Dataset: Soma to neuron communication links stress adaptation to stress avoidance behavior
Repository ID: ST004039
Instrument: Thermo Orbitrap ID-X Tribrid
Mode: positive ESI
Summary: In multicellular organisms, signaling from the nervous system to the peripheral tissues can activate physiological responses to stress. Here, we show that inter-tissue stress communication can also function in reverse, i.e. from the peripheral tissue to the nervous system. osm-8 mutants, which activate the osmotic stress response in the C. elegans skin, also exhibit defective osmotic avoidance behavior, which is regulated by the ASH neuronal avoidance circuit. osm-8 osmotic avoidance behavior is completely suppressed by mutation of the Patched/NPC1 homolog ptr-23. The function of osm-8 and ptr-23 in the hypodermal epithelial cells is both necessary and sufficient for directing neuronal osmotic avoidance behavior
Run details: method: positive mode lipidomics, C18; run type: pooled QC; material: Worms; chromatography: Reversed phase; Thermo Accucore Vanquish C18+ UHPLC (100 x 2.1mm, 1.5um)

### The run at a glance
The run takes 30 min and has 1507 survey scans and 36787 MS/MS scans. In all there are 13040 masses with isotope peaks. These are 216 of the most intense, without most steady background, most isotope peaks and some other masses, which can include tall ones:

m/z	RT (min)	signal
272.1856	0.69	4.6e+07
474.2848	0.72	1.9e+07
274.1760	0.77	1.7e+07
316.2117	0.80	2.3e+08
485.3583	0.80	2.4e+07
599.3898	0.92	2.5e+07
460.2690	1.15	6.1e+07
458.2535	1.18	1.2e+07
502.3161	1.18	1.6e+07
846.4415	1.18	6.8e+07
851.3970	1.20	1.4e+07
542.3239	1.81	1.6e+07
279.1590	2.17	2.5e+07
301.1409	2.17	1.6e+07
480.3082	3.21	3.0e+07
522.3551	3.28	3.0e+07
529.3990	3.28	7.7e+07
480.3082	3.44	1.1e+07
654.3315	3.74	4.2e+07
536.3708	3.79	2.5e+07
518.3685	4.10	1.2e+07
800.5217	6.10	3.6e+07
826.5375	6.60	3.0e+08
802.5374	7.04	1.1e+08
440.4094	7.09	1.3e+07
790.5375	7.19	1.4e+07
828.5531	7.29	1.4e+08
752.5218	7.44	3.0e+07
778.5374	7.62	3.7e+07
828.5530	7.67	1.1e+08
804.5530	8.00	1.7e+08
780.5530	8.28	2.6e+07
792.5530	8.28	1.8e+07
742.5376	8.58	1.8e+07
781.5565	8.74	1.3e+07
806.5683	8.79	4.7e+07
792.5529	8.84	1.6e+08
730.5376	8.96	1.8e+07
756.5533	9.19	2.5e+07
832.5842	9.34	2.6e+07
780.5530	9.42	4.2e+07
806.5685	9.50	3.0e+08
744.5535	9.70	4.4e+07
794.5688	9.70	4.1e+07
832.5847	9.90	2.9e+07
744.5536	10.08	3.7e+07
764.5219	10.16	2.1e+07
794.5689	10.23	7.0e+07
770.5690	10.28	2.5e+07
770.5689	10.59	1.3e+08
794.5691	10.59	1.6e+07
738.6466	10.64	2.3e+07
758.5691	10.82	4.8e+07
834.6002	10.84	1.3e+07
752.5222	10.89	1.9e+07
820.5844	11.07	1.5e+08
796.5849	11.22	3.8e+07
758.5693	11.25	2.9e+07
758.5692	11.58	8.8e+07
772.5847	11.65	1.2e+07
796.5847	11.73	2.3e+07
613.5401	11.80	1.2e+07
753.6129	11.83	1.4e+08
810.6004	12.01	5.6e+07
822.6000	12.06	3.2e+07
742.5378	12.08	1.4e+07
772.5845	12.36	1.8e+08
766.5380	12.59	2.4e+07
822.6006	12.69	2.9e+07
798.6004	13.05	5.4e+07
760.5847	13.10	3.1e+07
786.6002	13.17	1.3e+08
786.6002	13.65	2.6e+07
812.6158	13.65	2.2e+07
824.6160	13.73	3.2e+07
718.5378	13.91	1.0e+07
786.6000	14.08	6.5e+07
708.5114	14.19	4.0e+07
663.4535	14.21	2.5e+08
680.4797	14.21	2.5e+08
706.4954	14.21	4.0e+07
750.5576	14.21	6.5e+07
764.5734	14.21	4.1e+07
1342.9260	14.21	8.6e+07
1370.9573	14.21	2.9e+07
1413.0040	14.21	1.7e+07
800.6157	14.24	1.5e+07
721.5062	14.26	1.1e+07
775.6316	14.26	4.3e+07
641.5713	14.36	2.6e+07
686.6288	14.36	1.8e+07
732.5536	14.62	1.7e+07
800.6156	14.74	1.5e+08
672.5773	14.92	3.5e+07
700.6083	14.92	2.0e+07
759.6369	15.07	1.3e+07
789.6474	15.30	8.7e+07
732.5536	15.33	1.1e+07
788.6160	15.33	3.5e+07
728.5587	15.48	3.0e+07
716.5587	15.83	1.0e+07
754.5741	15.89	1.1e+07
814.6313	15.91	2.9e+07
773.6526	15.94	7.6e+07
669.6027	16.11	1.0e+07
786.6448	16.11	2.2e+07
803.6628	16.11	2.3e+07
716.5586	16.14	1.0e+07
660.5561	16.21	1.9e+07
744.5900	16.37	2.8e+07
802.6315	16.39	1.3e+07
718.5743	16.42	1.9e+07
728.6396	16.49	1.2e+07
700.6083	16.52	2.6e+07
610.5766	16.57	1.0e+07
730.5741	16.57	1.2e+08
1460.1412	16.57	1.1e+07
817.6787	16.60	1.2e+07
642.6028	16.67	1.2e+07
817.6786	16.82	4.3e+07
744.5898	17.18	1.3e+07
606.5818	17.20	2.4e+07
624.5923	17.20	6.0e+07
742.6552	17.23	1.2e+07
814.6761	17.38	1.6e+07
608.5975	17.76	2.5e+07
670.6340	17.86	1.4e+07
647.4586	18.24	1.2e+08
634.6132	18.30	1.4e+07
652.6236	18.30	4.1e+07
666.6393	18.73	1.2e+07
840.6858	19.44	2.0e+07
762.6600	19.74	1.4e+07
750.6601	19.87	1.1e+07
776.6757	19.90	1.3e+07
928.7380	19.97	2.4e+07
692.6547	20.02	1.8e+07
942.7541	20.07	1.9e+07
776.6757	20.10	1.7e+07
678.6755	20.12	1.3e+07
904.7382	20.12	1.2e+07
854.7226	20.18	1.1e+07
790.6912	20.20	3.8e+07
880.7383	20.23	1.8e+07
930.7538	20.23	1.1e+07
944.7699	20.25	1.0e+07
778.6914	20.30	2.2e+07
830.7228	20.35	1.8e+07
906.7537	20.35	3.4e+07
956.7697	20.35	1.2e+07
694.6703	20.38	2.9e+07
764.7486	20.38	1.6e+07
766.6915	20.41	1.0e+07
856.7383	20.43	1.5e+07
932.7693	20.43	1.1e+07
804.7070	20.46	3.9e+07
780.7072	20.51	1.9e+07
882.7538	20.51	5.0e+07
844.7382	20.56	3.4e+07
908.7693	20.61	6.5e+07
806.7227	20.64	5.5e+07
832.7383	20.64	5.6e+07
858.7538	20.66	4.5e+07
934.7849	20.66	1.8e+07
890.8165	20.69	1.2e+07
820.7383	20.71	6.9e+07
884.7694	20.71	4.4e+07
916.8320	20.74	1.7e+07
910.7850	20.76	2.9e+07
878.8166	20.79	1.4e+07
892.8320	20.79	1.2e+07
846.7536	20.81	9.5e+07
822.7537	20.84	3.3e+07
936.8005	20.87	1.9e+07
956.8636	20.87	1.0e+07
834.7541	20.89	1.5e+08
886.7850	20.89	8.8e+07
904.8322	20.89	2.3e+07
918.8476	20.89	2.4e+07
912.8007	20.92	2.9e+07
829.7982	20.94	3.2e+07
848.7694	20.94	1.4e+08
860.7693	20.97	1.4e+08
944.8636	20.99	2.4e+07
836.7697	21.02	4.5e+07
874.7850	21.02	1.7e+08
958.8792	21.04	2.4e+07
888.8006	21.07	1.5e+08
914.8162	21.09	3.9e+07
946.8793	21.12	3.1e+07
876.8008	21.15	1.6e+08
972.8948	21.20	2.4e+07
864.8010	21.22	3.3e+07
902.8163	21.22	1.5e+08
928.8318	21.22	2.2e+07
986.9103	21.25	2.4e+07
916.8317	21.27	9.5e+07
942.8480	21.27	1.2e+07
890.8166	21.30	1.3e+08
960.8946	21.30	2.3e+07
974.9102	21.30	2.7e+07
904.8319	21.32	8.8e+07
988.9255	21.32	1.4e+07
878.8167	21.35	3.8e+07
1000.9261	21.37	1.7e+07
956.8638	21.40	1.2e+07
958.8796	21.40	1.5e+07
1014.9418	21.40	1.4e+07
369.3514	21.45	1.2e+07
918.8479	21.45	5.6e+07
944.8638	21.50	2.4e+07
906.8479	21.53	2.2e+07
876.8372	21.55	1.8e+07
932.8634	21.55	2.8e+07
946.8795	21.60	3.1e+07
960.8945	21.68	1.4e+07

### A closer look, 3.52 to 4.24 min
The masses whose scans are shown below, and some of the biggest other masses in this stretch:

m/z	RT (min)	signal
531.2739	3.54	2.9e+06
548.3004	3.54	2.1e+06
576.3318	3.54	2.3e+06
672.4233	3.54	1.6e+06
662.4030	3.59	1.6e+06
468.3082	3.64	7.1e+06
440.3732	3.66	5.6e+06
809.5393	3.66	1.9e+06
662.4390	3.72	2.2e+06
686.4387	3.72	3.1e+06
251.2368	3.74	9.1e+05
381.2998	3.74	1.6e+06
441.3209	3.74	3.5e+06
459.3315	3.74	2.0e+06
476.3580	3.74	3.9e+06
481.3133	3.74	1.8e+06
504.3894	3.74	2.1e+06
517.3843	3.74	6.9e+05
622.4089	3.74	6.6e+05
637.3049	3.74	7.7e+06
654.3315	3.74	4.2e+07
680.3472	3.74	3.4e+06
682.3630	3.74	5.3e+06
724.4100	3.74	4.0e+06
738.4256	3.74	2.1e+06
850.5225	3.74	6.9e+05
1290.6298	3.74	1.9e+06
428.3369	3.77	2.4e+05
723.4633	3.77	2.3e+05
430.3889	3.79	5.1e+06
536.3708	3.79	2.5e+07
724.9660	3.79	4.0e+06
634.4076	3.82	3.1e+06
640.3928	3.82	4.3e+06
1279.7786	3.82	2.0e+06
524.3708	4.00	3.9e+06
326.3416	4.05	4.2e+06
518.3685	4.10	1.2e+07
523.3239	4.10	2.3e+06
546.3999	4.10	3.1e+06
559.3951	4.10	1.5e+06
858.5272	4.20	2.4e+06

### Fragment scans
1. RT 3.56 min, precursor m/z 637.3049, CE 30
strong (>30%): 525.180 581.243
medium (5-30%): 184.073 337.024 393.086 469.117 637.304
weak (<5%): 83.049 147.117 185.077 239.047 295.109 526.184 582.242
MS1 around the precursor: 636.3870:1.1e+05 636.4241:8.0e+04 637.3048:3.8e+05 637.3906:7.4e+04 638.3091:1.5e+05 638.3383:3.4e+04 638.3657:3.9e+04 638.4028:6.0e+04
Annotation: Best ion formula, uncertain: C33H51O8P2+. This ion alone may not settle the call.
Peak assignments:
  337.024 = C11H15O8P2+
  393.086 = C15H23O8P2+
  469.117 = C21H27O8P2+
  525.180 = C25H35O8P2+
  581.243 = C29H43O8P2+ (C4H8 lost)
  637.304 = precursor

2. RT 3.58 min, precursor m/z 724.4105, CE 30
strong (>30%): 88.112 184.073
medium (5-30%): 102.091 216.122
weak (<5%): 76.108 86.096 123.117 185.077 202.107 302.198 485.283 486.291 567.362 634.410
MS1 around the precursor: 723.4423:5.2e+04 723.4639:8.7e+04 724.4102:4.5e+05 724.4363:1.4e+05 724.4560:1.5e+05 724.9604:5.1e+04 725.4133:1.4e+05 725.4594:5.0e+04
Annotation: By mass alone: 102.091 C5H12NO+, 88.112 C5H14N+. No formula scored well. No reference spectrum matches.

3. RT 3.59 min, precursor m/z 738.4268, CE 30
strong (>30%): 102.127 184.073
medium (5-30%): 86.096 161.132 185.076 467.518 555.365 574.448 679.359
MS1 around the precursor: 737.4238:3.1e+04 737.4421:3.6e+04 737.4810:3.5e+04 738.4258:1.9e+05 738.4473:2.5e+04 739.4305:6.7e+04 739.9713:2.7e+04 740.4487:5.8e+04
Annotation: By mass alone: 161.132 C12H17+, 102.127 C6H16N+, 86.096 C5H12N+. No formula scored well. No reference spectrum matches.

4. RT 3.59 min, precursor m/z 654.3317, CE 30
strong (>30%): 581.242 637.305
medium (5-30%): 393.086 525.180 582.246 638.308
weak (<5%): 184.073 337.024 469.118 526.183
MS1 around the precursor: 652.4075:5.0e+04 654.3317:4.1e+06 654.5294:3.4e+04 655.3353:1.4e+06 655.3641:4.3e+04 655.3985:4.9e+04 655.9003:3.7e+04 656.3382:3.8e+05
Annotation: Appears at about the same time as scan 1, and together they fit one molecule, C33H50O8P2, as [M+H]+ there and [M+NH4]+ here. [M+NH4]+ of C33H50O8P2; a weak lead is CC(C)(C)c1ccc(OP2(=O)OCC3(CO2)COP(=O)(Oc2ccc(C(C)(C)C)cc2C(C)(C)C)OC3)c(C(C)(C)C)c1 or something close to it. A better scan would help confirm this.
Candidates for C33H50O8P2 [M+NH4]+, with the chance of each:
  CC(C)(C)c1ccc(OP2(=O)OCC3(CO2)COP(=O)(Oc2ccc(C(C)(C)C)cc2C(C)(C)C)OC3)c(C(C)(C)C)c1 0.36
  CC(C)(C)c1cccc(C(C)(C)C)c1OP1(=O)OCC2(CO1)COP(=O)(Oc1c(C(C)(C)C)cccc1C(C)(C)C)OC2 (in silico) 0.05
  something else 0.59
Peak assignments:
  337.024 = C11H15O8P2+
  393.086 = C15H23O8P2+
  525.180 = C25H35O8P2+
  581.242 = C29H43O8P2+ (C4H11N lost)
  637.305 = C33H51O8P2+ (NH3 lost)

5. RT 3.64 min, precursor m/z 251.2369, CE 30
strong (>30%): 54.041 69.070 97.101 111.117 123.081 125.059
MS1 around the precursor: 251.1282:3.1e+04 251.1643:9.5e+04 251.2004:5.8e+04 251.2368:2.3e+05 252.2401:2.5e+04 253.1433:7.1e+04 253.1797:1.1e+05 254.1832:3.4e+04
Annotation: Ion formula C17H31O+; adduct and structure open.
Peak assignments:
  69.070 = C5H9+
  97.101 = C7H13+
  111.117 = C8H15+
  123.081 = C8H11O+

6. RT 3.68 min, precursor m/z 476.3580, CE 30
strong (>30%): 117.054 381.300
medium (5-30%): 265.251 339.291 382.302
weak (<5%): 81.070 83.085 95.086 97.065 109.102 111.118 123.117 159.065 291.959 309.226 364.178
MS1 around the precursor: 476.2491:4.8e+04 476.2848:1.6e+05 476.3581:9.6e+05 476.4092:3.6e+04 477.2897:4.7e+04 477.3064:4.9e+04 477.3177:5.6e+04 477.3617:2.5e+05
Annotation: C25H50NO7+; most likely C25H46O7 as [M+NH4]+. No structure assigned.
Candidates for C25H46O7 [M+NH4]+, with the chance of each:
  CCCCCCCCCCCCCCCC(CC(=O)OC(CO)COC(C)=O)OC(C)=O 0.09
  something else 0.91
Peak assignments:
  95.086 = C7H11+
  117.054 = C5H9O3+
  265.251 = C18H33O+
  339.291 = C24H37N+•
  381.300 = C23H41O4+

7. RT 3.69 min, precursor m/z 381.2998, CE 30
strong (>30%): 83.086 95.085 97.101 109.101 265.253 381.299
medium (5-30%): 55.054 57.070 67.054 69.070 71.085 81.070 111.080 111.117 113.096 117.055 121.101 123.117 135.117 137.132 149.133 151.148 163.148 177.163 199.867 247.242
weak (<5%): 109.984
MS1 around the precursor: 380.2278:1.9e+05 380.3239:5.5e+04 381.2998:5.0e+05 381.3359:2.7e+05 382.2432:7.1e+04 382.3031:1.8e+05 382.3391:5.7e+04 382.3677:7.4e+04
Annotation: Elutes with scan 6, whose fragments include this mass, so it may be a piece formed before the scan. From this scan alone: Ion formula C23H41O4+; adduct and structure open. Class: Glycerolipids.
Peak assignments:
  55.054 = C4H7+
  57.070 = C4H9+
  67.054 = C5H7+
  69.070 = C5H9+
  71.085 = C5H11+
  81.070 = C6H9+
  83.086 = C6H11+
  95.085 = C7H11+
  97.101 = C7H13+
  109.101 = C8H13+
  111.080 = C7H11O+
  111.117 = C8H15+
  113.096 = C7H13O+
  117.055 = C5H9O3+
  121.101 = C9H13+
  123.117 = C9H15+
  135.117 = C10H15+
  137.132 = C10H17+
  149.133 = C11H17+
  151.148 = C11H19+
  163.148 = C12H19+
  177.163 = C13H21+
  247.242 = C18H31+
  381.299 = precursor

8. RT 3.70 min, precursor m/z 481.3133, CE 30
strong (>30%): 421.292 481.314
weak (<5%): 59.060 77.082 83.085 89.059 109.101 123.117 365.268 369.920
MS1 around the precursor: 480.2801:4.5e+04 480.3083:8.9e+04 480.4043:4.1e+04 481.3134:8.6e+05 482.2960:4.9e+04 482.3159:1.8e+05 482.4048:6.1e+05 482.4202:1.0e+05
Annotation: Elutes with scan 6, and together they fit one molecule, C25H46O7, as [M+NH4]+ there and [M+Na]+ here. So this ion is probably C25H46NaO7+.
Peak assignments:
  83.085 = C6H11+
  109.101 = C8H13+
  123.117 = C9H15+
  365.268 = C22H37O4+
  421.292 = C23H42NaO5+ (C2H4O2 lost)
  481.314 = precursor

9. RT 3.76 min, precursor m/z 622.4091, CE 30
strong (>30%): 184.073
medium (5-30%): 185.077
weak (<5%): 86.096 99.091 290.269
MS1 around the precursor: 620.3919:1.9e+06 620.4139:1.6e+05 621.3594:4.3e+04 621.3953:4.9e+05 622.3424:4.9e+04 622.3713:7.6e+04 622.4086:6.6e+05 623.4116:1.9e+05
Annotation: C31H61NO9P+; most likely C31H61NO9P as [M]+. No structure assigned. Class: Glycerophospholipids.
Peak assignments:
  184.073 = C5H15NO4P+

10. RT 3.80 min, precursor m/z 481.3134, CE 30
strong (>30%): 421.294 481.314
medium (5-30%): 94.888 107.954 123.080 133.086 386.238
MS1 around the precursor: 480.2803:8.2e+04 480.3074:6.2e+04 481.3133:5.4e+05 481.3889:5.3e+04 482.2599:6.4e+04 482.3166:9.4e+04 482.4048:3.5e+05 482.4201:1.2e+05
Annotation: Comes out with scan 6, and the two masses fit one molecule, C25H46O7, as [M+NH4]+ there and [M+Na]+ here. So this ion is probably C25H46NaO7+.
Peak assignments:
  123.080 = C8H11O+
  421.294 = C25H41O5+
  481.314 = precursor

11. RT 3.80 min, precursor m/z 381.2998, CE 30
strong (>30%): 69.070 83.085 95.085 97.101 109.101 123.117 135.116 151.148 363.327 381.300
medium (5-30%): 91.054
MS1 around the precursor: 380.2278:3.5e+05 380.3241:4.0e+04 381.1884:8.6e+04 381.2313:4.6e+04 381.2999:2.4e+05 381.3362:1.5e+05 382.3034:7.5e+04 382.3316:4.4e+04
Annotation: Comes out with scan 6, which has this ion among its fragments, so it may be a piece broken off in the ion source. Without that clue: Ion formula C23H41O4+; adduct and structure open.
Peak assignments:
  69.070 = C5H9+
  83.085 = C6H11+
  91.054 = C7H7+
  95.085 = C7H11+
  97.101 = C7H13+
  109.101 = C8H13+
  123.117 = C9H15+
  135.116 = C10H15+
  151.148 = C11H19+
  381.300 = precursor

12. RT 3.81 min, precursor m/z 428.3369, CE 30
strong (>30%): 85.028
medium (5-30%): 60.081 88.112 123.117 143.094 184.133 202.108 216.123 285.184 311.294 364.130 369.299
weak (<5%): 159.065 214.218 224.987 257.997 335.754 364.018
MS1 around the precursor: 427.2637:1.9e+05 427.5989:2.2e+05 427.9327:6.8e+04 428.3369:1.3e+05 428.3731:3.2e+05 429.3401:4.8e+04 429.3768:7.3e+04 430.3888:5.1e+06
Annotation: Best ion formula, uncertain: C24H46NO5+. A better scan would help confirm this. The spectrum may be mixed.
Peak assignments:
  60.081 = C3H10N+
  85.028 = C4H5O2+
  88.112 = C5H14N+
  123.117 = C9H15+
  159.065 = C7H11O4+
  184.133 = C10H18NO2+
  202.108 = C9H16NO4+
  216.123 = C10H18NO4+
  311.294 = C20H39O2+
  369.299 = C22H41O4+ (C2H5NO lost)

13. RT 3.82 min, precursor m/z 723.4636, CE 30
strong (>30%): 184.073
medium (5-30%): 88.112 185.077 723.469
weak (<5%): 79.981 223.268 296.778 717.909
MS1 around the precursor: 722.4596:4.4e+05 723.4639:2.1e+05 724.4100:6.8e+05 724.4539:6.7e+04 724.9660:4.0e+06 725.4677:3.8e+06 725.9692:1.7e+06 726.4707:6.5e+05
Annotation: A weak lead: PC 28:2;O3, C36H68NO11P, [M+H]+. The selected precursor is its M+1 isotope peak.

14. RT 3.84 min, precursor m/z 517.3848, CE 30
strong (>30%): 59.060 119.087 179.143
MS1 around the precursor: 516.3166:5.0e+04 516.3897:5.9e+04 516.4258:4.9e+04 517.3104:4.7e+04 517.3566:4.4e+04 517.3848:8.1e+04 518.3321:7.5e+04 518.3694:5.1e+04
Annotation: Ion formula C27H53N2O7+; adduct and structure open. This ion alone may not settle the call.
Peak assignments:
  59.060 = C2H7N2+
  179.143 = C12H19O+

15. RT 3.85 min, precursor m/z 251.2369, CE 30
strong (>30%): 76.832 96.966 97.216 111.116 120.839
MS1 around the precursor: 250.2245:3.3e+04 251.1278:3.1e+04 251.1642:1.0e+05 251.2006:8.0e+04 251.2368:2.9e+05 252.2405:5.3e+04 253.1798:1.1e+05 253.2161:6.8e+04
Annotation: Best ion formula, uncertain: C17H31O+. Much of the strong signal is not assigned to this ion.

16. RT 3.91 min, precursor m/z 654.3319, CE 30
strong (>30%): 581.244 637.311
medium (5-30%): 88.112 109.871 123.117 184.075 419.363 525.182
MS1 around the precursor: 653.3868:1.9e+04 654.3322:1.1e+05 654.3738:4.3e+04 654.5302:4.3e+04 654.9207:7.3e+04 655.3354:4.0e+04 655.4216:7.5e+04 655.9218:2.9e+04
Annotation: This mass peaks at the same time as that of scan 1, and together they fit one molecule, C33H50O8P2, as [M+H]+ there and [M+NH4]+ here. So this ion is probably C33H54NO8P2+.

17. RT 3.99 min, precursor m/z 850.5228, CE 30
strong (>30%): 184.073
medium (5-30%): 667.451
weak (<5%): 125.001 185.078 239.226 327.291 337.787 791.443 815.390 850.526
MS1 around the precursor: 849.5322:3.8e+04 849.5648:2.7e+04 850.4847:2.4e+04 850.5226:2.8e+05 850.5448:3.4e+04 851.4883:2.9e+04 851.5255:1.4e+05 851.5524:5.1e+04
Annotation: Best ion formula, uncertain: C46H77NO11P+.
Peak assignments:
  184.073 = C5H15NO4P+
  667.451 = C34H68O10P+
  850.526 = precursor

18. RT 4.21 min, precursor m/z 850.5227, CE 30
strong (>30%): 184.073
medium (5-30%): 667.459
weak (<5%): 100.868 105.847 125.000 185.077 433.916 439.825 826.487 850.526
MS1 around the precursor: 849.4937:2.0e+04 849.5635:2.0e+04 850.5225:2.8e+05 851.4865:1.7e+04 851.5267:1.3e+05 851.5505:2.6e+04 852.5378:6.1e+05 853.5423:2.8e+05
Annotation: Best ion formula, uncertain: C46H77NO11P+.
Peak assignments:
  184.073 = C5H15NO4P+
  850.526 = precursor

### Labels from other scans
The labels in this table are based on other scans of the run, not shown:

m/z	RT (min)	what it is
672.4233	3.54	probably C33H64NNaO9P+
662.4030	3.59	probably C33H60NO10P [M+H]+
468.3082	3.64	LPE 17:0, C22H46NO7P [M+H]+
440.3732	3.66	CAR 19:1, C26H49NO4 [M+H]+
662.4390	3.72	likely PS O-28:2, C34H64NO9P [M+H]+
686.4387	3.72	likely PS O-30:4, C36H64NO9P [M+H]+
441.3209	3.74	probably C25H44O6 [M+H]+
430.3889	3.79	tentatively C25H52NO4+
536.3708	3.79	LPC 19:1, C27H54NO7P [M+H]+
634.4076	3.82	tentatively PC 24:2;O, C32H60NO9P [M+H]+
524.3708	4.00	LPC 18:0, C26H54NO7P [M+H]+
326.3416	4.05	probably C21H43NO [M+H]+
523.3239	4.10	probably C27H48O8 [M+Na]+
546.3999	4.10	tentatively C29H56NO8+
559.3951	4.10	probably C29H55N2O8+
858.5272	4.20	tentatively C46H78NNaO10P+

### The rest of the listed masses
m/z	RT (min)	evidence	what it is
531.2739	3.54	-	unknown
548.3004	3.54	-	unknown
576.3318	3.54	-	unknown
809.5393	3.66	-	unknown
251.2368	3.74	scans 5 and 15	C17H31O+
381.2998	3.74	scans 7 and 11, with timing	C23H41O4+, probably an in-source fragment of the molecule that gives 476.3580 (C25H46O7)
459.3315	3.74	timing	probably [M+H]+ of the molecule that gives 476.3580 (C25H46O7)
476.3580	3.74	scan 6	probably C25H46O7 [M+NH4]+
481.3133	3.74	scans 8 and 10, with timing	probably [M+Na]+ of the molecule that gives 476.3580 (C25H46O7)
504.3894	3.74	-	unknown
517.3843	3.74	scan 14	probably C27H53N2O7+
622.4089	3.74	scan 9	probably C31H61NO9P [M]+
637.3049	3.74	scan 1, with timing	probably [M+H]+ of the molecule that gives 654.3315 (C33H50O8P2), usually a lab contaminant
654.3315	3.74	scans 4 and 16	tentatively CC(C)(C)c1ccc(OP2(=O)OCC3(CO2)COP(=O)(Oc2ccc(C(C)(C)C)cc2C(C)(C)C)OC3)c(C(C)(C)C)c1 or an isomer, C33H50O8P2 [M+NH4]+, usually a lab contaminant
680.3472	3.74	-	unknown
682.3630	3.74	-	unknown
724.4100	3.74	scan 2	unknown
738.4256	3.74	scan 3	unknown
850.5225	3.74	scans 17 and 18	tentatively C46H77NO11P+
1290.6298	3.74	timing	probably [2M+NH4]+ of the molecule that gives 654.3315 (C33H50O8P2), usually a lab contaminant
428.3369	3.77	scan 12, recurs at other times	tentatively C24H46NO5+ (the spectrum may be mixed) (perhaps background, or a peak's tail)
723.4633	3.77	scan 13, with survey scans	probably an isotope peak of 722.4599
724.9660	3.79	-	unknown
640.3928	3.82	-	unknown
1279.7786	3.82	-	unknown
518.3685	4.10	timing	probably [M+NH4]+ of the molecule that gives 523.3239 (C27H48O8)

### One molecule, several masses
- At 3.74 min, 3 masses probably come from one molecule, tentatively CC(C)(C)c1ccc(OP2(=O)OCC3(CO2)COP(=O)(Oc2ccc(C(C)(C)C)cc2C(C)(C)C)OC3)c(C(C)(C)C)c1 or an isomer (C33H50O8P2), usually a lab contaminant: 654.3315 [M+NH4]+, 637.3049 [M+H]+ and 1290.6298 [2M+NH4]+.
- At 3.74 min, 4 masses probably come from one molecule, C25H46O7: 476.3580 [M+NH4]+, 459.3315 [M+H]+, 481.3133 [M+Na]+ and 381.2998 fragment.
- At 4.10 min, 2 masses probably come from one molecule, C27H48O8: 523.3239 [M+Na]+ and 518.3685 [M+NH4]+.